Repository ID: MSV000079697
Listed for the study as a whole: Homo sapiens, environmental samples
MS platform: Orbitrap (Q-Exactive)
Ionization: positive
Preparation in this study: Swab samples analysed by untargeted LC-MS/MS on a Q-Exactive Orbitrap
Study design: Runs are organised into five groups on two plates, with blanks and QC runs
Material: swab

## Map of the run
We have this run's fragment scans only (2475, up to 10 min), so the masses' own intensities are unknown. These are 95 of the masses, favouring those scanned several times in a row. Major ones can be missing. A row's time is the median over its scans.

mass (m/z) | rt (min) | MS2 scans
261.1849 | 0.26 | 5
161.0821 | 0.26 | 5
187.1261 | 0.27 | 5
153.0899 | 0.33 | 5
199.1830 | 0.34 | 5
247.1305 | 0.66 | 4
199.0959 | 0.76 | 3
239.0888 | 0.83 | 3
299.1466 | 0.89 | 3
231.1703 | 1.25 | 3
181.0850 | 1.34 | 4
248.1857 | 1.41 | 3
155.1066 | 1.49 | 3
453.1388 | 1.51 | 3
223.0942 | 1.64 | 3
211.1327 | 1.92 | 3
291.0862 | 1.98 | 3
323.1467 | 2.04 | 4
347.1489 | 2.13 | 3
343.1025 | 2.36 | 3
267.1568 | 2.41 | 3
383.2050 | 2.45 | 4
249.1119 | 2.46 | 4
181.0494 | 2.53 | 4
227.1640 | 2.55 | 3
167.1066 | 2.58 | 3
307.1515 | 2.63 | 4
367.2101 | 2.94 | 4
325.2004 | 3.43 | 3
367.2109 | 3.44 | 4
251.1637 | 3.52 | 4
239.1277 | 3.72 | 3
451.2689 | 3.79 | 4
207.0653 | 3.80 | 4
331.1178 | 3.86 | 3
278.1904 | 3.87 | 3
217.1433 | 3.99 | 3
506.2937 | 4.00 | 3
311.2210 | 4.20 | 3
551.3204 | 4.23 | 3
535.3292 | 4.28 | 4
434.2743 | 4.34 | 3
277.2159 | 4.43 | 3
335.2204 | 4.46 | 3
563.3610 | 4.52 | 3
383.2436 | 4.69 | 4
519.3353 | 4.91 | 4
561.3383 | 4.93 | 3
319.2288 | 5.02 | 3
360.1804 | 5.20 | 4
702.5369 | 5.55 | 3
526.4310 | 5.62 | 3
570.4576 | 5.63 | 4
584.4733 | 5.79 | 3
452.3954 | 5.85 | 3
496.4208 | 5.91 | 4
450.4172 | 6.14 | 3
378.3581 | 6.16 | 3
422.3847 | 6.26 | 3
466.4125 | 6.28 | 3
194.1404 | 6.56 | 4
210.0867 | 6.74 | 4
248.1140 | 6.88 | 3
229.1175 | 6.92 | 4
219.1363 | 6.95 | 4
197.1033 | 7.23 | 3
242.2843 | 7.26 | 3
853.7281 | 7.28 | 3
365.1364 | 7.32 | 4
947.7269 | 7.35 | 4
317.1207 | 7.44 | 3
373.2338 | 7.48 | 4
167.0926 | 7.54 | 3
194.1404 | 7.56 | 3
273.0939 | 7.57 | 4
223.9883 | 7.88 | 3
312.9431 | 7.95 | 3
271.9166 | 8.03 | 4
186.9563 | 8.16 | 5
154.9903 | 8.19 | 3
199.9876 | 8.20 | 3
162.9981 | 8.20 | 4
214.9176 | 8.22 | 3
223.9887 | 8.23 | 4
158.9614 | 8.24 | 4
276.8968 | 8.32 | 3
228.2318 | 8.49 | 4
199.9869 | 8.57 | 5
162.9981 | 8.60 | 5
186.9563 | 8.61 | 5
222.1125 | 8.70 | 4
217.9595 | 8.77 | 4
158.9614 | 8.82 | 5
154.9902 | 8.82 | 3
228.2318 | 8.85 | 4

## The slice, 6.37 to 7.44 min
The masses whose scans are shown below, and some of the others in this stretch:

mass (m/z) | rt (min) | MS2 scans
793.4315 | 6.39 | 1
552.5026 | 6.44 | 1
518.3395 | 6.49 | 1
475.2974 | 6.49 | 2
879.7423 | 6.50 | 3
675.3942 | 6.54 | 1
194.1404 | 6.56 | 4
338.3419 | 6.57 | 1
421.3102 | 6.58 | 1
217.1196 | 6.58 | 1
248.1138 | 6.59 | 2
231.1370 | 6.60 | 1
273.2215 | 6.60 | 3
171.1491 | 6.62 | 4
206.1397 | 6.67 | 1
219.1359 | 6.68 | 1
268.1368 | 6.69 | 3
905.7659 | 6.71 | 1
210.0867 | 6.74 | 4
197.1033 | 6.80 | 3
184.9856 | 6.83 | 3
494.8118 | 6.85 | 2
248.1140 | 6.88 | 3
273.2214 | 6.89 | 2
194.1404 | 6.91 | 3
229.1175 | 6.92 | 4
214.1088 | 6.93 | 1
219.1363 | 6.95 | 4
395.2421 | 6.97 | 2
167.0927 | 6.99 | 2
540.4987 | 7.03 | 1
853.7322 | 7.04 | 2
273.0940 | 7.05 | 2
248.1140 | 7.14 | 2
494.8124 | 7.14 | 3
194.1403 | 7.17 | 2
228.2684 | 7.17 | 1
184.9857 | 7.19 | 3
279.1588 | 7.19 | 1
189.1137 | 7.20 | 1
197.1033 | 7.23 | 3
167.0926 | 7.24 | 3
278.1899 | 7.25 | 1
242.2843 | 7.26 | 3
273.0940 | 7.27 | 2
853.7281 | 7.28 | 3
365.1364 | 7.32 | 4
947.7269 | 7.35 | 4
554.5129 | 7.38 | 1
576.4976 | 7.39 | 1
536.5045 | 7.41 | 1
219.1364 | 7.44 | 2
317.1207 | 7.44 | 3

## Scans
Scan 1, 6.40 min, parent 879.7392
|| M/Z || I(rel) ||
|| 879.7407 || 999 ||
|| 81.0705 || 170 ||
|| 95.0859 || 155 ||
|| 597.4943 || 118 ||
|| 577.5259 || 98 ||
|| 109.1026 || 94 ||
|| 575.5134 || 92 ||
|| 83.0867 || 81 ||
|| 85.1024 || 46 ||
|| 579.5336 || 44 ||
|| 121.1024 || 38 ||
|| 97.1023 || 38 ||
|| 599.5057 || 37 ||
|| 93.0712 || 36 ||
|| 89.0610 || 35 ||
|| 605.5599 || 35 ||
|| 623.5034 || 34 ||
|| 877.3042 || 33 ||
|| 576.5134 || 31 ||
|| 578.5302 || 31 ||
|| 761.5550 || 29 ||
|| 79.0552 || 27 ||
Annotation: Composition C55H100NaO6+; not identified further. This scan alone may not settle the call.

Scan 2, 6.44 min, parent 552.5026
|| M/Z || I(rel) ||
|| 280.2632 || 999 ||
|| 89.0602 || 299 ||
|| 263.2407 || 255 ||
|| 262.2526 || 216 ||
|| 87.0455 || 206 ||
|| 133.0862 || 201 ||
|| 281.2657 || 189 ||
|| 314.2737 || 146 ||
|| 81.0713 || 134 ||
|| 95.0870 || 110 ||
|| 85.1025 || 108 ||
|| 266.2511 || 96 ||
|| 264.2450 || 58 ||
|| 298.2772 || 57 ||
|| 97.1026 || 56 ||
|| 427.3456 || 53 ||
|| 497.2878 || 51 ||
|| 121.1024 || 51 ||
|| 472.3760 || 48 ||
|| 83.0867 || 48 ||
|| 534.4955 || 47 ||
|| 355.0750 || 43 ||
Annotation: Small ions: 133.0862 C6H13O3+, 89.0602 C4H9O2+. Commonly read as 133.0862 (polyethylene glycol unit), 89.0602 (polyethylene glycol unit), though other structures fit.

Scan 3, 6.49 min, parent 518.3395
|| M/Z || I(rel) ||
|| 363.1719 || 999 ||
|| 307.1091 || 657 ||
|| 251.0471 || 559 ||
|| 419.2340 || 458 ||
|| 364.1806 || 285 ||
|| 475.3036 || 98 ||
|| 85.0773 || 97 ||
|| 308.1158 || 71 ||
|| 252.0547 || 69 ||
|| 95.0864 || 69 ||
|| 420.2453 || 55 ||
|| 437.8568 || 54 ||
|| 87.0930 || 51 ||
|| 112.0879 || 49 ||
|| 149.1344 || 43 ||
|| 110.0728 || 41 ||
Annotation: Best ion formula, uncertain: C30H49NO4P+.
Assigned peaks: 95.0864 C7H11+ | 251.0471 C12H12O4P+ | 307.1091 C16H20O4P+ | 363.1719 C20H28O4P+ | 364.1806 C20H29O4P+• | 419.2340 C24H36O4P+

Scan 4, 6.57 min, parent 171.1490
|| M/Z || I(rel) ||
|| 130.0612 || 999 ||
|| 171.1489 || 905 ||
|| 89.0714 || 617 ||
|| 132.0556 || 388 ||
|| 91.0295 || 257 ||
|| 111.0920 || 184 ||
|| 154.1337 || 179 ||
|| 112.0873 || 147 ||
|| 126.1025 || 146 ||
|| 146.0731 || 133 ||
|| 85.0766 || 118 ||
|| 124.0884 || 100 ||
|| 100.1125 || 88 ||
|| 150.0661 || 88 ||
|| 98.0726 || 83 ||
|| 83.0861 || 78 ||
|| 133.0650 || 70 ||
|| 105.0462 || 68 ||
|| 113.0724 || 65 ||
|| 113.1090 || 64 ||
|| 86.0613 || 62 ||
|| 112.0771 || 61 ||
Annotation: Best ion formula, uncertain: C9H19N2O+. This scan alone may not settle the call.

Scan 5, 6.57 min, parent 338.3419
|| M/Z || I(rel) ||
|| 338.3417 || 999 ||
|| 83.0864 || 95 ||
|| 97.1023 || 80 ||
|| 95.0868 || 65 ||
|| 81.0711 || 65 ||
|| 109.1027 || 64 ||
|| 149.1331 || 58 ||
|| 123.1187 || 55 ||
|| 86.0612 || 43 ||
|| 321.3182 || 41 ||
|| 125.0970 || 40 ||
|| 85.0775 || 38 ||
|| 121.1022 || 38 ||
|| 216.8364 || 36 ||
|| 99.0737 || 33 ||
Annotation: Composition C22H44NO+; not identified further. This scan alone may not settle the call.

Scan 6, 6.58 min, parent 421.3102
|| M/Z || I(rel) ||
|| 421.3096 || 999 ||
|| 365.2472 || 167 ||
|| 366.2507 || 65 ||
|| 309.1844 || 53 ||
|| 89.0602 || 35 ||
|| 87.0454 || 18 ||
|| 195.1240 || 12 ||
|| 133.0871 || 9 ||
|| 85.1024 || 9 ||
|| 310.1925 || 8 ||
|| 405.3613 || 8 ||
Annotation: Losses from the precursor: C4H8 to 365.2472. Small ions: 89.0602 C4H9O2+. Commonly read as 89.0602 (polyethylene glycol unit), though other structures fit.

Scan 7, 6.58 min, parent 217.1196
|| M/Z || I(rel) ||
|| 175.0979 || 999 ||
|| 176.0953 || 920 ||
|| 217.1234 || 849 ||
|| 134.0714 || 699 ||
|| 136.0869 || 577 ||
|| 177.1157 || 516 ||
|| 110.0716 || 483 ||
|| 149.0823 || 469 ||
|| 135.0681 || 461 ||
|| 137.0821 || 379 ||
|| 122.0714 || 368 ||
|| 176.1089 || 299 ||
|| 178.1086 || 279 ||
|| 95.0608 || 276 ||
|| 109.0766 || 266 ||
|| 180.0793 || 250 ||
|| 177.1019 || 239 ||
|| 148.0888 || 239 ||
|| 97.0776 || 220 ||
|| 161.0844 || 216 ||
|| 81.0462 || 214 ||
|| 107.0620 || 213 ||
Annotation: Small ions: 149.0823 C7H9N4+, 137.0821 C6H9N4+, 136.0869 C7H10N3+, 134.0714 C7H8N3+, 122.0714 C6H8N3+, 110.0716 C5H8N3+, 109.0766 C6H9N2+, 95.0608 C5H7N2+. Commonly read as 110.0716 (histidine immonium), though other structures fit.

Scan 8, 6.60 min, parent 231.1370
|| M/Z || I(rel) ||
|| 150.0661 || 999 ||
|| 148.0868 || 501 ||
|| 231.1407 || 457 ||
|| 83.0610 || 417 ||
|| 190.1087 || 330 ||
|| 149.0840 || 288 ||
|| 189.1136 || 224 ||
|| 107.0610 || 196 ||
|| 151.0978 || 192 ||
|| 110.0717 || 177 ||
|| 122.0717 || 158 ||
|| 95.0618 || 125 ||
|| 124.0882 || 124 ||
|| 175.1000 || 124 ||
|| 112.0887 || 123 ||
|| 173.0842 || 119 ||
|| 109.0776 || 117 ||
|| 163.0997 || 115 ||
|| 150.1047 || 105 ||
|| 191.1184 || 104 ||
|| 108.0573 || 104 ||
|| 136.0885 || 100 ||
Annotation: Small ions: 151.0978 C7H11N4+, 148.0868 C8H10N3+, 122.0717 C6H8N3+, 110.0717 C5H8N3+, 83.0610 C4H7N2+. Commonly read as 110.0717 (histidine immonium), though other structures fit.

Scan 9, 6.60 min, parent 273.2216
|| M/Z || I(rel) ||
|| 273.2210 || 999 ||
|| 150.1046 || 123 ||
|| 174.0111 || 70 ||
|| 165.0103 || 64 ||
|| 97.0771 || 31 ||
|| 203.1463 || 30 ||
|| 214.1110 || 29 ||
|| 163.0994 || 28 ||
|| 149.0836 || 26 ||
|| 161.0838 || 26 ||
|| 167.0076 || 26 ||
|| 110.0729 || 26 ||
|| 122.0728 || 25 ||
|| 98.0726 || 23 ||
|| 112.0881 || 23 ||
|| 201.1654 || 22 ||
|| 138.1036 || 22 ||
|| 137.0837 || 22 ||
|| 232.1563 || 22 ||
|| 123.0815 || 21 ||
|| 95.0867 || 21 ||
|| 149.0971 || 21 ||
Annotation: Best ion formula, uncertain: C19H29O+. This scan alone may not settle the call.

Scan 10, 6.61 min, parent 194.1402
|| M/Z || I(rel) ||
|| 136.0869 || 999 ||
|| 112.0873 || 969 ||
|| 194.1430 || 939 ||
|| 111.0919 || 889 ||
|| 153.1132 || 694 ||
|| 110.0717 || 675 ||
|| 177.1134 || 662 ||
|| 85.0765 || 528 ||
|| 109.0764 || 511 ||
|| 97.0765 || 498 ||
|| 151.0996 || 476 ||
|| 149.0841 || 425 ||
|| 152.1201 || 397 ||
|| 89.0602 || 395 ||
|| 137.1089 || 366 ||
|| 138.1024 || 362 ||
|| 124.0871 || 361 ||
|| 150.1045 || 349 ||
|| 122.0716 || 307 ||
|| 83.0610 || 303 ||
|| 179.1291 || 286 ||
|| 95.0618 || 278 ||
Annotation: Losses from the precursor: NH3 to 177.1134. Small ions: 153.1132 C7H13N4+, 138.1024 C7H12N3+, 136.0869 C7H10N3+, 124.0871 C6H10N3+, 122.0716 C6H8N3+, 112.0873 C5H10N3+, 111.0919 C6H11N2+, 109.0764 C6H9N2+, 97.0765 C5H9N2+, 89.0602 C4H9O2+, 85.0765 C4H9N2+, 83.0610 C4H7N2+. Commonly read as 89.0602 (polyethylene glycol unit), though other structures fit.

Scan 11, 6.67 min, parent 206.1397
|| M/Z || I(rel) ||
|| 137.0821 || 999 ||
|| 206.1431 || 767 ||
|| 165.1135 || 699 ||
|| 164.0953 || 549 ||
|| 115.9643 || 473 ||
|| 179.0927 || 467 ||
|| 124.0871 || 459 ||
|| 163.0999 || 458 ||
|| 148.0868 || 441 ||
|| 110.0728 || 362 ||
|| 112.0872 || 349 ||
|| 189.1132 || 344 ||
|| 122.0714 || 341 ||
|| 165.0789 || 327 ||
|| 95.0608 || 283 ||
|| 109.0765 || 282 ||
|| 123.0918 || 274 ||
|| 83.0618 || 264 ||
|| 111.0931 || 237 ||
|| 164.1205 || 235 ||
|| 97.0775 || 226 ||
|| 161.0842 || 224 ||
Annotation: Losses from the precursor: NH3 to 189.1132. Small ions: 165.1135 C8H13N4+, 148.0868 C8H10N3+, 137.0821 C6H9N4+, 124.0871 C6H10N3+, 122.0714 C6H8N3+, 112.0872 C5H10N3+, 109.0765 C6H9N2+, 95.0608 C5H7N2+.

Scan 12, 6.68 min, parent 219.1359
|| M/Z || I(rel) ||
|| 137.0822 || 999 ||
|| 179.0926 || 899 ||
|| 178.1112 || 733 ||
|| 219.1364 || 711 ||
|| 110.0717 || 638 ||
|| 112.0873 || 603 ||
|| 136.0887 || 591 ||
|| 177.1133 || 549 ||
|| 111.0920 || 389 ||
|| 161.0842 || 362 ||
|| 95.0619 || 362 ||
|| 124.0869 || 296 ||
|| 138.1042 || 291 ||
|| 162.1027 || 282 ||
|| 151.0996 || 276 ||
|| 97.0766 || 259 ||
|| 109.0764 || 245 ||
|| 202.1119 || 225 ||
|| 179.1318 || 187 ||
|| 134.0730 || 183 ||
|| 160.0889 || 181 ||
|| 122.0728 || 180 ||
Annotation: Best ion formula, uncertain: C10H15N6+. This ion alone may not settle the call.

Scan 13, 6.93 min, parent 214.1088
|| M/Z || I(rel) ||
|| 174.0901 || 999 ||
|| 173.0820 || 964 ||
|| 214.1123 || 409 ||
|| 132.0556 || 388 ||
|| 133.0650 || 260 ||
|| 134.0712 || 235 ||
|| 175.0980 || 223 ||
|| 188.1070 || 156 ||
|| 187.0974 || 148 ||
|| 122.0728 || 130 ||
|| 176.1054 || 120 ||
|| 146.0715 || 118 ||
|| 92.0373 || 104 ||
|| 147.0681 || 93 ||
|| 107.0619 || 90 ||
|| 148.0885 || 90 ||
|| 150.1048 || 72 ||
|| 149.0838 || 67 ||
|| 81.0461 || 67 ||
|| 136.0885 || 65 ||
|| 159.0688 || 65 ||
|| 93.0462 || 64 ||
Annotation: Composition C11H12N5+; not identified further.
Assigned peaks: 92.0373 C5H4N2+• | 132.0556 C7H6N3+ | 134.0712 C7H8N3+ | 146.0715 C8H8N3+ | 173.0820 C9H9N4+ | 174.0901 C9H10N4+• | 175.0980 C9H11N4+ | 187.0974 C10H11N4+

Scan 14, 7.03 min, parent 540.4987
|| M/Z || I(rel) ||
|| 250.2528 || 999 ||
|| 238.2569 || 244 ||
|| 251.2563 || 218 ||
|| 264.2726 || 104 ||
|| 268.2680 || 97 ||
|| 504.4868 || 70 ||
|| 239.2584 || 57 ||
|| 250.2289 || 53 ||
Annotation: Candidate ion formulas, none certain: C33H66NO4+ 0.12.

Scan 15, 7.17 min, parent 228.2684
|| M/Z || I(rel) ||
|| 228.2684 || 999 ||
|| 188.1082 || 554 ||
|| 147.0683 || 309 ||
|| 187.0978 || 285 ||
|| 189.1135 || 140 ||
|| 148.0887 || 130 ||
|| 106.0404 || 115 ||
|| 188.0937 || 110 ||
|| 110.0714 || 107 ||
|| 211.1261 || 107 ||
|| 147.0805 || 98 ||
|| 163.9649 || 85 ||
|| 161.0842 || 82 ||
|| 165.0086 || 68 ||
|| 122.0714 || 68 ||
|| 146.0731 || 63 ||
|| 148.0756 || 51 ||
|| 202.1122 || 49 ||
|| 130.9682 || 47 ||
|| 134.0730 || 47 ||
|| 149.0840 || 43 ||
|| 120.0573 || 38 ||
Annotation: Unassigned.

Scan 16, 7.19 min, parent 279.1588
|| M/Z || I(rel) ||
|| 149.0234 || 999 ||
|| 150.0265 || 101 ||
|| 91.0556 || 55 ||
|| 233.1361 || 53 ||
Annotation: Ion C16H23O4+, likely [M+H]+ of C16H22O4; structure open. Class: Benzene and substituted derivatives.
Assigned peaks: 149.0234 C8H5O3+

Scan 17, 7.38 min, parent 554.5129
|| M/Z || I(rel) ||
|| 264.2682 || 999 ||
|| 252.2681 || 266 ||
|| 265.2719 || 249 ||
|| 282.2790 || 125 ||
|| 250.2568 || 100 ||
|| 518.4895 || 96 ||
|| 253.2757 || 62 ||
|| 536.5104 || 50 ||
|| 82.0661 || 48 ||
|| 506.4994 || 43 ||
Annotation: Ion C34H68NO4+, likely [M+H]+ of C34H67NO4; structure open.
Assigned peaks: 82.0661 C5H8N+ | 252.2681 C17H34N+ | 264.2682 C18H34N+ | 282.2790 C18H36NO+

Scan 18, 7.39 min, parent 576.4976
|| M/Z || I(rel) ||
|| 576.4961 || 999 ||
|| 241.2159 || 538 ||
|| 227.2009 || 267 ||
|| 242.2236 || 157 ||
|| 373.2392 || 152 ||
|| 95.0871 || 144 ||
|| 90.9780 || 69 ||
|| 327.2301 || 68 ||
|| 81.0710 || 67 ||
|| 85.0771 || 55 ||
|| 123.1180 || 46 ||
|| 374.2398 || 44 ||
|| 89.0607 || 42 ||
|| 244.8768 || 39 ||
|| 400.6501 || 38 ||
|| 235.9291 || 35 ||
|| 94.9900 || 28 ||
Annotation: [M+Na]+ of Cer 34:1;O3, C34H67NO4. This ion alone may not settle the call.
Assigned peaks: 227.2009 C14H27O2+ | 241.2159 C15H29O2+ | 576.4961 precursor

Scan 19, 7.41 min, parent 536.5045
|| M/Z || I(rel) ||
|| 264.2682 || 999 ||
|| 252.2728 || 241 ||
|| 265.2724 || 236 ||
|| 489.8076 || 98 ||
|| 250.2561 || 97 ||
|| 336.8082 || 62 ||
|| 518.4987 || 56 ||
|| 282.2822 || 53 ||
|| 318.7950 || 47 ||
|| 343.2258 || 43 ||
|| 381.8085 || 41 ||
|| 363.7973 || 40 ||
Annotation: Ion C34H66NO3+, likely [M+H]+ of C34H65NO3; structure open. Class: Sphingolipids. This scan alone may not settle the call.
Assigned peaks: 264.2682 C18H34N+

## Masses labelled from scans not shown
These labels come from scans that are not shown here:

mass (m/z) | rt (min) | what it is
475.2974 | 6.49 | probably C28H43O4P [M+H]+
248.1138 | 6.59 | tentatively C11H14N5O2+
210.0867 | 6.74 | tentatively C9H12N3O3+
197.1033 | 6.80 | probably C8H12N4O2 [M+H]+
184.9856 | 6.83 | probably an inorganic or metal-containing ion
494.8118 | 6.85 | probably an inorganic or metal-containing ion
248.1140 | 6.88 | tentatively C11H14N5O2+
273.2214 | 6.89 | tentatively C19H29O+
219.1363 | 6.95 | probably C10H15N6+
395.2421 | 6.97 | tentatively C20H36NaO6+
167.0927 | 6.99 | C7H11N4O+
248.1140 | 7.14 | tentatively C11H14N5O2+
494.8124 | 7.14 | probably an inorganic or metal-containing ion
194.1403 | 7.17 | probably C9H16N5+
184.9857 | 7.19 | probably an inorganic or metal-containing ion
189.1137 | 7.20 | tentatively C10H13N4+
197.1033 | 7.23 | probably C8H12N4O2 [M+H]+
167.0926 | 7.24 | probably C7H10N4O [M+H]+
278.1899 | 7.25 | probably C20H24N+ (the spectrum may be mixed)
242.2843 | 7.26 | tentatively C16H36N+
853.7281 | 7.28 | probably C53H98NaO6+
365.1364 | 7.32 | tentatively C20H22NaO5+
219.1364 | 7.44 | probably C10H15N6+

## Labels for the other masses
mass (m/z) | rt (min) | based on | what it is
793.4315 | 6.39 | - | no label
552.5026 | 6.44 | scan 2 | no label
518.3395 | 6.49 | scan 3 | tentatively C30H49NO4P+
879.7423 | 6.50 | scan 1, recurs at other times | probably C55H100NaO6+ (perhaps background, or a peak's tail)
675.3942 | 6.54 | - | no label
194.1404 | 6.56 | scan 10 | no label
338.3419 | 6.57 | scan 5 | probably C22H44NO+
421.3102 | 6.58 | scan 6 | no label
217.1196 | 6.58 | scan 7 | no label
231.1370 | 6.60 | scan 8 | no label
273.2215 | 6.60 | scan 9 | tentatively C19H29O+
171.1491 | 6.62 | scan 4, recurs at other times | tentatively C9H19N2O+ (perhaps background, or a peak's tail)
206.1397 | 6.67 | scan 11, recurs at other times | no label (perhaps background, or a peak's tail)
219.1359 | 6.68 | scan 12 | tentatively C10H15N6+
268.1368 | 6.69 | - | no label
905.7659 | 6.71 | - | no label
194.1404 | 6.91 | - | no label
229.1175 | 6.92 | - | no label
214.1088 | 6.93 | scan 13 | C11H12N5+
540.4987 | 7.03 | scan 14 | no label
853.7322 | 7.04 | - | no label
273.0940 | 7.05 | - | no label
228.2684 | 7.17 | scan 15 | no label
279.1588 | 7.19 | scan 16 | probably C16H22O4 [M+H]+
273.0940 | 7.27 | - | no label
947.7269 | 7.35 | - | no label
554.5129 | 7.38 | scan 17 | probably C34H67NO4 [M+H]+
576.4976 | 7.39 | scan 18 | likely Cer 34:1;O3, C34H67NO4 [M+Na]+
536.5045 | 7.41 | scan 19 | probably C34H65NO3 [M+H]+
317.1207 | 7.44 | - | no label